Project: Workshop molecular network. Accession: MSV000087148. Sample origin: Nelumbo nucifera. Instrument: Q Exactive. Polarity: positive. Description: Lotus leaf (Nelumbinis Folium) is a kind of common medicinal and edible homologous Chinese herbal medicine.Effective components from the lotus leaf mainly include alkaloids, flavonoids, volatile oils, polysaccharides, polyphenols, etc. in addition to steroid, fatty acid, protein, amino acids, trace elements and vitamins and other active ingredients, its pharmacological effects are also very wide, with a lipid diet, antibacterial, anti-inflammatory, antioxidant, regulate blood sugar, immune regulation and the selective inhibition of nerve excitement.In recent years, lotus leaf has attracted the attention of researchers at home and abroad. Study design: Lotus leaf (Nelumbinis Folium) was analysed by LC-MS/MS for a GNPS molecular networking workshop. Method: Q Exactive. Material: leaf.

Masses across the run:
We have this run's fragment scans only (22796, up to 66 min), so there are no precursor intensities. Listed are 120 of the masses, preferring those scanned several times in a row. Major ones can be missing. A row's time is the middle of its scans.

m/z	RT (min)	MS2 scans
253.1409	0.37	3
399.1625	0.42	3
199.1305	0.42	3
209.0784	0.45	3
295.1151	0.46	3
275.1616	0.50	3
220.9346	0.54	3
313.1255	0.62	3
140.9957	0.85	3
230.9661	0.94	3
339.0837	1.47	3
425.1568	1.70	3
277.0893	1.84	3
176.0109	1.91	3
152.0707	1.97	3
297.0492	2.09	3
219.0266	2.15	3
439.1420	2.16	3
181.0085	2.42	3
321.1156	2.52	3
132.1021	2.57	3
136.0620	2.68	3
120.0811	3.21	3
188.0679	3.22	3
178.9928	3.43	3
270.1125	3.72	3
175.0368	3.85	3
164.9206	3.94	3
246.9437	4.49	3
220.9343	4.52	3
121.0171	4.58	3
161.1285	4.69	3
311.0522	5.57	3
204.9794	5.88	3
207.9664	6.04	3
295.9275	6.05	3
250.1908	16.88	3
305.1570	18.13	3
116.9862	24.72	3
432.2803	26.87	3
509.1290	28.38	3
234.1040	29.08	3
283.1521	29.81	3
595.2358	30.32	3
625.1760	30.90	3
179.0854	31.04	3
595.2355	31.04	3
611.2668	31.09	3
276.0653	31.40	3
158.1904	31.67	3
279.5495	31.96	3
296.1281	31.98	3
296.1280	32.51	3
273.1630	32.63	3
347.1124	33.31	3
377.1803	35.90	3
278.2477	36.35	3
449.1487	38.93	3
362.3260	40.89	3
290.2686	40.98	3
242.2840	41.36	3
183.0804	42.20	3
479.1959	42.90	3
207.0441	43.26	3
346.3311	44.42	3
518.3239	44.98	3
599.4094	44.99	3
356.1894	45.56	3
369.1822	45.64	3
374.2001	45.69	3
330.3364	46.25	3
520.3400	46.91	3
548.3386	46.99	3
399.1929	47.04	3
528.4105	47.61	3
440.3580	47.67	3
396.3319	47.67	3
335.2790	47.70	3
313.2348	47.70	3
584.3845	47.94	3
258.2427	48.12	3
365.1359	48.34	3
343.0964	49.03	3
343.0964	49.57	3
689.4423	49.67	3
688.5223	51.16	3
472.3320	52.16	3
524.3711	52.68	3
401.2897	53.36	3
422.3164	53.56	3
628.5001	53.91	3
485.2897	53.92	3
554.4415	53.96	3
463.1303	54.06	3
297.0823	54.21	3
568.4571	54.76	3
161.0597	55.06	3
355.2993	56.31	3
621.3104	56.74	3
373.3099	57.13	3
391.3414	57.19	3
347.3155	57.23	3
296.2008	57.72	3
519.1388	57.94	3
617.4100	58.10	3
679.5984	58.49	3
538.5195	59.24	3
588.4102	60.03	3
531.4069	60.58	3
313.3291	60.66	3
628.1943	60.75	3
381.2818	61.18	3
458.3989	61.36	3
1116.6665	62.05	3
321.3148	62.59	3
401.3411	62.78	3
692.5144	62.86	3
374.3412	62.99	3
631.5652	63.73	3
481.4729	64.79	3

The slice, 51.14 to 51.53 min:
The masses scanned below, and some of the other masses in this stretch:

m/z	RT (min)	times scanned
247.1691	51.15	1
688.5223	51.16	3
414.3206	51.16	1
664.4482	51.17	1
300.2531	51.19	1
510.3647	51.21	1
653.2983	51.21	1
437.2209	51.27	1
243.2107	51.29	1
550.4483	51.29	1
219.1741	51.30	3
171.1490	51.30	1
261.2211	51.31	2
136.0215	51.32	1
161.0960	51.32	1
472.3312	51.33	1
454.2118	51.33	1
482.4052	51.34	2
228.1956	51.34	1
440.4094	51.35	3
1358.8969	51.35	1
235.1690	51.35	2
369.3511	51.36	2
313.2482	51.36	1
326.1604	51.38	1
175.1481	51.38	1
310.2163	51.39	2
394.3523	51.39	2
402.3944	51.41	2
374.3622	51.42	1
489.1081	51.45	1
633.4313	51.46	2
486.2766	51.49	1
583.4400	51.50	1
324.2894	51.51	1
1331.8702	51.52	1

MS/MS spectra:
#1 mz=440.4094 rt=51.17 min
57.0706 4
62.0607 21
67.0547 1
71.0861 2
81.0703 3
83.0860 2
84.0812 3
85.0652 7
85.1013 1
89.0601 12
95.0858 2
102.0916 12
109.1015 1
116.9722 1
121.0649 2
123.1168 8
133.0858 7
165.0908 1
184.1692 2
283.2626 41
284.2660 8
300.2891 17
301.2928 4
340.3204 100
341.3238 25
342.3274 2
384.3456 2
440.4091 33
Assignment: C27H54NO3+; most likely C27H53NO3 as [M+H]+. No structure assigned. Estimated probability 0.95. Likely class: Fatty Acyls.
Chance of each structure for C27H53NO3 [M+H]+: 20% CCCCCCCCCCCCCCCC(=O)OCCN1C(C)(C)CC(O)CC1(C)C (in silico); 80% none of these

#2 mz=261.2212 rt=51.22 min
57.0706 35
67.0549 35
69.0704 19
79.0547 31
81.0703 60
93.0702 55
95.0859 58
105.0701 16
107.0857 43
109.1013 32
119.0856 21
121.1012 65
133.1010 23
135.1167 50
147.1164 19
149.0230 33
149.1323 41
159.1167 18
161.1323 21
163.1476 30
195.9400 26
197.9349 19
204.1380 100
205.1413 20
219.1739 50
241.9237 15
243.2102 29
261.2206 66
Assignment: The ion is C18H29O+. Estimated probability 1.00.

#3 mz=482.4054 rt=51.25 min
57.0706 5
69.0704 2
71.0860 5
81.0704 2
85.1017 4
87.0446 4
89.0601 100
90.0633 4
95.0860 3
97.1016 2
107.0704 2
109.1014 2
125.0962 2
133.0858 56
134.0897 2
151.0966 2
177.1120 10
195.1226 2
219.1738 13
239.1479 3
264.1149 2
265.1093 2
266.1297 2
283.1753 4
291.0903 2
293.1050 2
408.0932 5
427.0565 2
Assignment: C25H56NO7+; most likely C25H52O7 as [M+NH4]+. No structure assigned. Estimated probability 0.90. Likely class: Organooxygen compounds.
Chance of each structure for C25H52O7 [M+NH4]+: 21% CCCCCCCCCCCCCOCCOCCOCCOCCOCCOCCO; 12% CCCCCCCCCCCC(C)OCCOCCOCCOCCOCCOCCO (in silico); 3% CC(C)CCCCCCCCCCOCCOCCOCCOCCOCCOCCO; 64% none of these

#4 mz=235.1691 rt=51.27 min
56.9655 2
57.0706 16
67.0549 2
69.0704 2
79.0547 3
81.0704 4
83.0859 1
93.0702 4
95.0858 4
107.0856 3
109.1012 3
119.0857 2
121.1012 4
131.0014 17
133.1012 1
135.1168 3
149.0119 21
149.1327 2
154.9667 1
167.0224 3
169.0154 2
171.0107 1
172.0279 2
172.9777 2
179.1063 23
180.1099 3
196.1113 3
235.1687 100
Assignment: C15H23O2+; most likely C15H22O2 as [M+H]+. No structure assigned. Estimated probability 0.78.

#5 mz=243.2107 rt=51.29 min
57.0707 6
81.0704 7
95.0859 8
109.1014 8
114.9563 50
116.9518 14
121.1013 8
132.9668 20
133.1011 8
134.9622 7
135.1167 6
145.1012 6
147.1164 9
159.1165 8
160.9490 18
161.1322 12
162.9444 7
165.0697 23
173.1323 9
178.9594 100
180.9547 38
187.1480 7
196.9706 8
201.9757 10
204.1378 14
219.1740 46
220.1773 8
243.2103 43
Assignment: Ion formula probably C18H27+. May be an in-source fragment. Some main peaks are unassigned, so the spectrum may be mixed.

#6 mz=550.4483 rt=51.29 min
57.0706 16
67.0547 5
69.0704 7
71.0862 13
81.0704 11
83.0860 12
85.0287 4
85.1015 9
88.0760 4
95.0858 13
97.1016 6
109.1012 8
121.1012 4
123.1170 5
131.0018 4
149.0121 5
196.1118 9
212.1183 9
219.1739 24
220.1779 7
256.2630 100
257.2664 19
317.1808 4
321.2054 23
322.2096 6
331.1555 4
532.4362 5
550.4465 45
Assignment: Fragments: 256.2630 C16H34NO+, 219.1739 C15H23O+, 71.0862 C5H11+, 57.0706 C4H9+. Ion formula probably C33H60NO5+. Estimated probability 0.54.

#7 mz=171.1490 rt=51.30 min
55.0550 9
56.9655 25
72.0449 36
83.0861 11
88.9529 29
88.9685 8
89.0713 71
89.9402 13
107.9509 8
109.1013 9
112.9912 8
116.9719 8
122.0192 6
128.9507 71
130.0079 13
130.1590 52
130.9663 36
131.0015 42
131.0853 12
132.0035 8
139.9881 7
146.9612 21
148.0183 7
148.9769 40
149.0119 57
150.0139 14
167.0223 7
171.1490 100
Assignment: Peaks explained: 109.1013 C8H13+, 89.0713 C3H9N2O+, 83.0861 C6H11+, 72.0449 C3H6NO+, 55.0550 C4H7+. Ion formula probably C9H19N2O+. Some main peaks are unassigned, so the spectrum may be mixed.

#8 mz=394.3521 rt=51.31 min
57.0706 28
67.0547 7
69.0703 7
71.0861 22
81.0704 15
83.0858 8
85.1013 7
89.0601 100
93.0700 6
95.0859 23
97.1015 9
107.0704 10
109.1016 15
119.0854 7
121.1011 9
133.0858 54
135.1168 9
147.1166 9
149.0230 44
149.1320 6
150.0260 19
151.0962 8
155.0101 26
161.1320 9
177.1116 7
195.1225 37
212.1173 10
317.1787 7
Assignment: Small ions: 149.0230 C8H5O3+, 133.0858 C6H13O3+, 95.0859 C7H11+, 89.0601 C4H9O2+, 71.0861 C5H11+.

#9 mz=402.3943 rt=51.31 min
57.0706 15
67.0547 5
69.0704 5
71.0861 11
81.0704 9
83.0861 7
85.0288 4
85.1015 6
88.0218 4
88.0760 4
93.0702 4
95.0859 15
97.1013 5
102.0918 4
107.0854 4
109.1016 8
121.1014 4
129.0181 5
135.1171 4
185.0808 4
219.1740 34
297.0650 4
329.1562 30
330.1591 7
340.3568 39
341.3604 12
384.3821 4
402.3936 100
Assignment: Ion formula probably C24H52NO3+. Estimated probability 0.65.

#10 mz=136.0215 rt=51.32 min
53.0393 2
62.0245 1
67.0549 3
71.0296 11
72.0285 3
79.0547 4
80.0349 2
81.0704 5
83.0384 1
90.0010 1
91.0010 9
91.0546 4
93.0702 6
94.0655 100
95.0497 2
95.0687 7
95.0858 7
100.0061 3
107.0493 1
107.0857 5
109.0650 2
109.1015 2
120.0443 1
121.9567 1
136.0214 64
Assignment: Ion formula probably C7H6NS+. This spectrum alone may not be enough to confirm it. Some main peaks are unassigned, so the spectrum may be mixed.

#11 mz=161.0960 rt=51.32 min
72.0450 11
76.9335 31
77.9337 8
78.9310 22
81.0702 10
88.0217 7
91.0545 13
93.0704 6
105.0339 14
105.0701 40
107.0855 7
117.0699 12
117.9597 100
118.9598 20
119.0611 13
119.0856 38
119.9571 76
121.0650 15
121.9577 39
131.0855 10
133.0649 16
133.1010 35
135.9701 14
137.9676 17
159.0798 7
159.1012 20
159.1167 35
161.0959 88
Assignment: Ion formula probably C11H13O+. This spectrum alone may not be enough to confirm it.

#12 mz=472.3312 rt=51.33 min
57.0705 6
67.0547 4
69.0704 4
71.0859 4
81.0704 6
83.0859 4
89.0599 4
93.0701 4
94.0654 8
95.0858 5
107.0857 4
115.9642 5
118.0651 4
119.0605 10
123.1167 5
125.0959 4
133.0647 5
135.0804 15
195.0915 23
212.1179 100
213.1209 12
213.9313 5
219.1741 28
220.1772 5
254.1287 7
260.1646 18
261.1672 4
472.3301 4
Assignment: Ion formula probably C31H42N3O+. Estimated probability 0.65.

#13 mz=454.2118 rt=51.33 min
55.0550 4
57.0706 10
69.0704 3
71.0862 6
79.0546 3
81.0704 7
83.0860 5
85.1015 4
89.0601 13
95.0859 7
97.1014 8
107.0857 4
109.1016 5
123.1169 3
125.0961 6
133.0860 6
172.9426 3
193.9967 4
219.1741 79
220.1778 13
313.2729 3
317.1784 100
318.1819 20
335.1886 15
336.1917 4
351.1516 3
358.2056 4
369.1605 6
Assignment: Ranked ion formulas (unconfirmed): C28H28N3O3+, score 0.20. Small ions: 125.0961 C8H13O+, 97.1014 C7H13+, 95.0859 C7H11+, 89.0601 C4H9O2+, 81.0704 C6H9+.

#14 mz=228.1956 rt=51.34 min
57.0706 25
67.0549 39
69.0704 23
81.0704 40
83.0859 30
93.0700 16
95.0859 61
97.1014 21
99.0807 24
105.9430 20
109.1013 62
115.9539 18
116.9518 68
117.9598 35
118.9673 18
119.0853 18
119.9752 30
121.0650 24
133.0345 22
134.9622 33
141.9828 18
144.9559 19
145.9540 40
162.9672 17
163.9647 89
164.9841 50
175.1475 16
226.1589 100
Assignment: Fragments: 109.1013 C8H13+, 95.0859 C7H11+, 83.0859 C6H11+, 81.0704 C6H9+, 67.0549 C5H7+, 57.0706 C4H9+. Ion formula probably C13H26NO2+.

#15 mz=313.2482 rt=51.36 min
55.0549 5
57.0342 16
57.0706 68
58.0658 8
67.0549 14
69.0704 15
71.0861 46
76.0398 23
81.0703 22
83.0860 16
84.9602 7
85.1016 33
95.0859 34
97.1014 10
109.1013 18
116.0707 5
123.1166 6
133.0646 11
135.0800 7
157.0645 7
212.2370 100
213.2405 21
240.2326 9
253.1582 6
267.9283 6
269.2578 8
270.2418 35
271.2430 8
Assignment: Ion formula probably C17H33N2O3+. Estimated probability 0.60.

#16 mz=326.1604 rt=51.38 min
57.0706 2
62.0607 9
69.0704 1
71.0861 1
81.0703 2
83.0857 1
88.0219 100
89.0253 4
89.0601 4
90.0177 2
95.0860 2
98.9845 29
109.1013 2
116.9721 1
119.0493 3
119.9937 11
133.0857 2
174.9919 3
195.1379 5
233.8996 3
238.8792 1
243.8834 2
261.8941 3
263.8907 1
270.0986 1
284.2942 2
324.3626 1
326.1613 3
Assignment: Assigned product ions: 119.9937 C3H6NS2+, 88.0219 C3H6NS+, 62.0607 C2H8NO+. [M+H]+ of C17H27NOS2; a weak lead is CN(C)C(=S)Sc1cc(C(C)(C)C)c(O)c(C(C)(C)C)c1 or something close to it. Estimated probability 0.51.
Chance of each structure for C17H27NOS2 [M+H]+: 28% CN(C)C(=S)Sc1cc(C(C)(C)C)c(O)c(C(C)(C)C)c1; 72% none of these

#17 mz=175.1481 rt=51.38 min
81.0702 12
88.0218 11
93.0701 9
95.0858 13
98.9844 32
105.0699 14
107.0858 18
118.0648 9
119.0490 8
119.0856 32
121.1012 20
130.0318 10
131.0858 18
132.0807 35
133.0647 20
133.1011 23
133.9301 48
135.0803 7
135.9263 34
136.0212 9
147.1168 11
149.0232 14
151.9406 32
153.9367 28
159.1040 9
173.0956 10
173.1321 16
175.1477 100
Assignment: Precursor loses C2H4 to 147.1168, C3H6 to 133.1011, C4H8 to 119.0856, C5H8 to 107.0858. Small ions: 133.1011 C10H13+, 131.0858 C10H11+, 121.1012 C9H13+, 119.0856 C9H11+, 107.0858 C8H11+.

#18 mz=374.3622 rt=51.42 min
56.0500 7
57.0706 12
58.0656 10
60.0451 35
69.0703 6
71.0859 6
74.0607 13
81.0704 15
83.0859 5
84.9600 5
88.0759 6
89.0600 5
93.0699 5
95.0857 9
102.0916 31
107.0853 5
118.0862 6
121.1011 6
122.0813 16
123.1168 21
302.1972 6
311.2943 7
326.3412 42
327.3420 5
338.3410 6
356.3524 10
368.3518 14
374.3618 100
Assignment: Precursor loses H2O to 356.3524, 2 H2O to 338.3410. Small ions: 123.1168 C9H15+, 122.0813 C4H12NO3+, 102.0916 C5H12NO+, 81.0704 C6H9+, 58.0656 C3H8N+.

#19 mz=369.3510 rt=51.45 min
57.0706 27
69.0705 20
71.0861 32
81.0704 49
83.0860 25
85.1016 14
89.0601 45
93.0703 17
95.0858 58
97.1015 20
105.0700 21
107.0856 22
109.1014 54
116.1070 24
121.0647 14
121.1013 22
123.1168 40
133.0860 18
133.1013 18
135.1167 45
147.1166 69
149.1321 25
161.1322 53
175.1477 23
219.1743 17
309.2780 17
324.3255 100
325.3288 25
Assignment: Peaks explained: 161.1322 C12H17+, 147.1166 C11H15+, 109.1014 C8H13+, 95.0858 C7H11+. The ion is C27H45+. Estimated probability 1.00. Likely class: Steroids and steroid derivatives.
Chance of each structure: 29% Cholesterol, CC(C)CCCC(C)C1CCC2C3CC=C4CC(O)CCC4(C)C3CCC12C as [M+H-H2O]+; 10% 5-beta-cholestan-3-beta,6-beta-diol, CC(C)CCCC(C)C1CCC2C3CC(O)C4CC(O)CCC4(C)C3CCC12C as [M+H-2H2O]+; 5% CC(C)CCCC(C)C1CCC2C3CCC4CC(O)CC(O)C4(C)C3CCC12C as [M+H-2H2O]+; 4% 5beta-cholestane-3alpha,7alpha-diol, CC(C)CCCC(C)C1CCC2C3C(O)CC4CC(O)CCC4(C)C3CCC12C as [M+H-2H2O]+; 3% 5alpha-Hydroxycholesterol, CC(C)CCCC(C)C1CCC2C3CCC4(O)CC(O)CCC4(C)C3CCC12C as [M+H-2H2O]+; 49% none of these

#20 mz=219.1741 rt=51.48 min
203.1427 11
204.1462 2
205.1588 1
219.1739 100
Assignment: C15H23O+; most likely C15H22O as [M+H]+. No structure assigned. Estimated probability 0.78.

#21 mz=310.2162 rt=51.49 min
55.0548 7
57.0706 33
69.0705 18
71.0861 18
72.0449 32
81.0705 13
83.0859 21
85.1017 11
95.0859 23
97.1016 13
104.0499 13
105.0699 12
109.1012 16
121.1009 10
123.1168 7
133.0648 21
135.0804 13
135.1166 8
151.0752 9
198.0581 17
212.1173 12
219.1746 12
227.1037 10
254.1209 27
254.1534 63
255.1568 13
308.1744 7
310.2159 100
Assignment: The ion is C21H28NO+. Estimated probability 0.94.

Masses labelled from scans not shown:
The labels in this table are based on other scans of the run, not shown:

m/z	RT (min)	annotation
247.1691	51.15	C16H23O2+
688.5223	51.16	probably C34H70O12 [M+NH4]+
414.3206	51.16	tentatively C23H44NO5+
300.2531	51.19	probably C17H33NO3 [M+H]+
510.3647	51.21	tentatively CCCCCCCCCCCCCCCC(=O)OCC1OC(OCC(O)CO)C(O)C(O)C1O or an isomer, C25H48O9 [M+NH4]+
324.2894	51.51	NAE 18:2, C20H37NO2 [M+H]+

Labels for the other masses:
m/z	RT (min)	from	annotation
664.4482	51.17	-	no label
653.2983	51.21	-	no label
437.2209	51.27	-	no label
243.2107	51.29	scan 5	tentatively C18H27+ (the spectrum may be mixed)
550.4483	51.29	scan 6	tentatively C33H60NO5+
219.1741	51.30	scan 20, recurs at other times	probably C15H22O [M+H]+ (perhaps background, or a peak's tail)
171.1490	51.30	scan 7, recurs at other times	tentatively C9H19N2O+ (the spectrum may be mixed) (perhaps background, or a peak's tail)
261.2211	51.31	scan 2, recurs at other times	C18H29O+ (perhaps background, or a peak's tail)
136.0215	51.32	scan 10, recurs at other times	tentatively C7H6NS+ (the spectrum may be mixed) (perhaps background, or a peak's tail)
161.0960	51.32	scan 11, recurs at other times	tentatively C11H13O+ (perhaps background, or a peak's tail)
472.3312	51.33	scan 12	tentatively C31H42N3O+
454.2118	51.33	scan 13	no label
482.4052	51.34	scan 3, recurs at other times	probably C25H52O7 [M+NH4]+ (perhaps background, or a peak's tail)
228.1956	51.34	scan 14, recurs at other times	tentatively C13H26NO2+ (perhaps background, or a peak's tail)
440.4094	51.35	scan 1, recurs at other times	probably C27H53NO3 [M+H]+ (perhaps background, or a peak's tail)
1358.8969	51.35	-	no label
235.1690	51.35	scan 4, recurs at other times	probably C15H22O2 [M+H]+ (perhaps background, or a peak's tail)
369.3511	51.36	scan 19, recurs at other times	C27H45+ (perhaps background, or a peak's tail)
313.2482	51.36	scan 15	tentatively C17H33N2O3+
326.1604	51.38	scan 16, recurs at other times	tentatively CN(C)C(=S)Sc1cc(C(C)(C)C)c(O)c(C(C)(C)C)c1 or an isomer, C17H27NOS2 [M+H]+ (perhaps background, or a peak's tail)
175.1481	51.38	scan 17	no label
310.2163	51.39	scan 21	C21H28NO+
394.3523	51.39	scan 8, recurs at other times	no label (perhaps background, or a peak's tail)
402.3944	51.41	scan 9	tentatively C24H52NO3+
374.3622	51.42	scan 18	no label
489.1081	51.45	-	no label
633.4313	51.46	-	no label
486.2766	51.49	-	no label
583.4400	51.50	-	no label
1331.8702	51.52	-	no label